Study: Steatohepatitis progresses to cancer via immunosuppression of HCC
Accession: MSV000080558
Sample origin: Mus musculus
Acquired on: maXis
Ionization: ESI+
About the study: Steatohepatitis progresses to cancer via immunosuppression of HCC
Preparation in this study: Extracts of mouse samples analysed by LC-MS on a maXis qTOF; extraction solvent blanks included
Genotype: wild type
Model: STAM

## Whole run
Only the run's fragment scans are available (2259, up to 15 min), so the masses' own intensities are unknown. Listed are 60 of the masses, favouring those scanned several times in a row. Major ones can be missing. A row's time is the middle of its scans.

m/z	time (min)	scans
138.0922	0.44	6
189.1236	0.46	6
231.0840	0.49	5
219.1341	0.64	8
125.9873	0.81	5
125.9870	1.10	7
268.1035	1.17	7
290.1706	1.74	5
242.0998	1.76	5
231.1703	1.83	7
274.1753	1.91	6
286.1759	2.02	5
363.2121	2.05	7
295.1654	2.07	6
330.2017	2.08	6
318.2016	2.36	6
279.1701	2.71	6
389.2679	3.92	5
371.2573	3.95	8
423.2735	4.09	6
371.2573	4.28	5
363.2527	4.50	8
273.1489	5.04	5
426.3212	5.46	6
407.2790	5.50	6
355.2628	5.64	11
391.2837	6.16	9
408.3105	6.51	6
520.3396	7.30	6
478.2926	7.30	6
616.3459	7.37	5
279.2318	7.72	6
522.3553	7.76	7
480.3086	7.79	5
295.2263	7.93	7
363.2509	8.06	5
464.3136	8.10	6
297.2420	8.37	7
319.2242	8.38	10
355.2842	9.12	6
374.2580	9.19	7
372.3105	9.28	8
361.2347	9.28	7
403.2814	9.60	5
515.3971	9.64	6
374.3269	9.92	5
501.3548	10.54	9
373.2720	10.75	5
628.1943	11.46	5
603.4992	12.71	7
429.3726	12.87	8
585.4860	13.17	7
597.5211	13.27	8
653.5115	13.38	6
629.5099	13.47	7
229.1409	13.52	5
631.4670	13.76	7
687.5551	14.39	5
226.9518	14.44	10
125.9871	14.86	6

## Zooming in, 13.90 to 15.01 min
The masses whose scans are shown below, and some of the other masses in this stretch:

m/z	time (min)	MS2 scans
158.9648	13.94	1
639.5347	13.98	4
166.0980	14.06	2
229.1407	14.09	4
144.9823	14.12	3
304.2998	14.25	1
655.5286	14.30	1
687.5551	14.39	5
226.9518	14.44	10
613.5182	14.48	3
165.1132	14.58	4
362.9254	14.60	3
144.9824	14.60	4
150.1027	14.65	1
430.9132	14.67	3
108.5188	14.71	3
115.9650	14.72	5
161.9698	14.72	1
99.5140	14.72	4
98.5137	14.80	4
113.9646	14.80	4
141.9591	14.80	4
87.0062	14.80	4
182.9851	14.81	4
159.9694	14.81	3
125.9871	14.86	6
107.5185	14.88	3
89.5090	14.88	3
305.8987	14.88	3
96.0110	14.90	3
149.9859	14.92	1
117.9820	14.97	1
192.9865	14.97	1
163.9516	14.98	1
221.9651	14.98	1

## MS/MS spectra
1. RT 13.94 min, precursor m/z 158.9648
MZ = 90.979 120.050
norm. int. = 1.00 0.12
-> Reads as salt cluster ion. A better scan would help confirm this. Confidence 0.95.

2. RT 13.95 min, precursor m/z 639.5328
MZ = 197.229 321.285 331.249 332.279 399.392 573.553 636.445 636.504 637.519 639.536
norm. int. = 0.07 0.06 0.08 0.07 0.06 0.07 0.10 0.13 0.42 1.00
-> Not annotated.

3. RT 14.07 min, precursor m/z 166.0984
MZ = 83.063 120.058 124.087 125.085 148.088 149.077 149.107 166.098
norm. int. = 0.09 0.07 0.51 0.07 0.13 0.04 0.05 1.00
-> Precursor loses H2O to 148.088, C2H2O to 124.087. By mass alone: 124.087 C6H10N3+.

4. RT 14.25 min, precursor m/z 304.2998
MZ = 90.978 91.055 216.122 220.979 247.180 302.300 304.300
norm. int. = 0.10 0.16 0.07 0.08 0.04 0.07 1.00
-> The ion is C21H38N+.

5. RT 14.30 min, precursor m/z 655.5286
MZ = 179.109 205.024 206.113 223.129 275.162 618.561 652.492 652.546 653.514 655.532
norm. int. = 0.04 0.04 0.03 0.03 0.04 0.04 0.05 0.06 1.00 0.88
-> Tentative composition C40H72NaO5+. A better scan would help confirm this.

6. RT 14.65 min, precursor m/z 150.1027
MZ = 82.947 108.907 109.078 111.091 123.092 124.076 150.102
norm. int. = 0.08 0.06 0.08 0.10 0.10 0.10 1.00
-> Tentative composition C8H12N3+. A better scan would help confirm this.

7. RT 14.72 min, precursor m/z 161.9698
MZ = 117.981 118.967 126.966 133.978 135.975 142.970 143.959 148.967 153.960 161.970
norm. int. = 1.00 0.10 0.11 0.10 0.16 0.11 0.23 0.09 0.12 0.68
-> Reads as inorganic or metal-containing ion. Confidence 0.65.

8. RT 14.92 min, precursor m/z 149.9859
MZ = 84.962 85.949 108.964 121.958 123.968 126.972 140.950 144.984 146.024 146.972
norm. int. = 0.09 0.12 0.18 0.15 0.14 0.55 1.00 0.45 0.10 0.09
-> Reads as inorganic or metal-containing ion. Confidence 0.80.

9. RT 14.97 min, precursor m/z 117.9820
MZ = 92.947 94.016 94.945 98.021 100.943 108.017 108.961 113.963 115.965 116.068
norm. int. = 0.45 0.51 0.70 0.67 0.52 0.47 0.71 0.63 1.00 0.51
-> Reads as inorganic or metal-containing ion. Confidence 0.65.

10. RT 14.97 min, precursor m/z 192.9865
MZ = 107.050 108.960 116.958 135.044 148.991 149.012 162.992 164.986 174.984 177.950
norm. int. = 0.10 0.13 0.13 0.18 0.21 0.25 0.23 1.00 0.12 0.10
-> Reads as inorganic or metal-containing ion. Confidence 0.65.

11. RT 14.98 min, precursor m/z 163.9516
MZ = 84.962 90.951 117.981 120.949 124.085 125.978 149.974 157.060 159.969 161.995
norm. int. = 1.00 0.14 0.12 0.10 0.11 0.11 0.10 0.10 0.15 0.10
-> Reads as inorganic or metal-containing ion. Confidence 0.65.

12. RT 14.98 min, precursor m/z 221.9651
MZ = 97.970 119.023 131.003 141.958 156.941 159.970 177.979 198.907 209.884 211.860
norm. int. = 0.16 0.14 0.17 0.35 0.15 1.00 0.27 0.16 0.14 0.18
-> Reads as inorganic or metal-containing ion. Confidence 0.65.

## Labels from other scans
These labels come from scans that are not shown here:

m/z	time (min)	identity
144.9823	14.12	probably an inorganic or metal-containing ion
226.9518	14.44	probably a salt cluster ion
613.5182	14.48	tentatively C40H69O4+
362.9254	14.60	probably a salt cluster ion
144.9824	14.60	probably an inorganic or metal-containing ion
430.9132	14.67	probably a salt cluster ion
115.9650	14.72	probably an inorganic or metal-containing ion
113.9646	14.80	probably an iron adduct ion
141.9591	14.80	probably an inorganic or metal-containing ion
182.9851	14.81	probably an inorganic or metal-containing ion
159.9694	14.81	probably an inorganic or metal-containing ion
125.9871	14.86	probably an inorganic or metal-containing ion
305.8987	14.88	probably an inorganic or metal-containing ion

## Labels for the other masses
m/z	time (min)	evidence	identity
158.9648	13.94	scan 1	probably a salt cluster ion
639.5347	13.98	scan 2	unknown
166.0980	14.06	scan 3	unknown
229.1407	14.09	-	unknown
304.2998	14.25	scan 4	probably C21H38N+
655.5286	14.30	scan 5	tentatively C40H72NaO5+
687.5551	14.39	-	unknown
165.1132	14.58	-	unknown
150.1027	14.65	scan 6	tentatively C8H12N3+
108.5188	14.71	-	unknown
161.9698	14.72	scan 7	probably an inorganic or metal-containing ion
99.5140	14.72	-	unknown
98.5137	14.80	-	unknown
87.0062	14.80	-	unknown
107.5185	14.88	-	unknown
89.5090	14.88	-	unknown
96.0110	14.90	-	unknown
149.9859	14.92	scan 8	probably an inorganic or metal-containing ion
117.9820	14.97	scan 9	probably an inorganic or metal-containing ion
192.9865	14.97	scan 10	probably an inorganic or metal-containing ion
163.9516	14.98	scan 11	probably an inorganic or metal-containing ion
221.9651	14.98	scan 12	probably an inorganic or metal-containing ion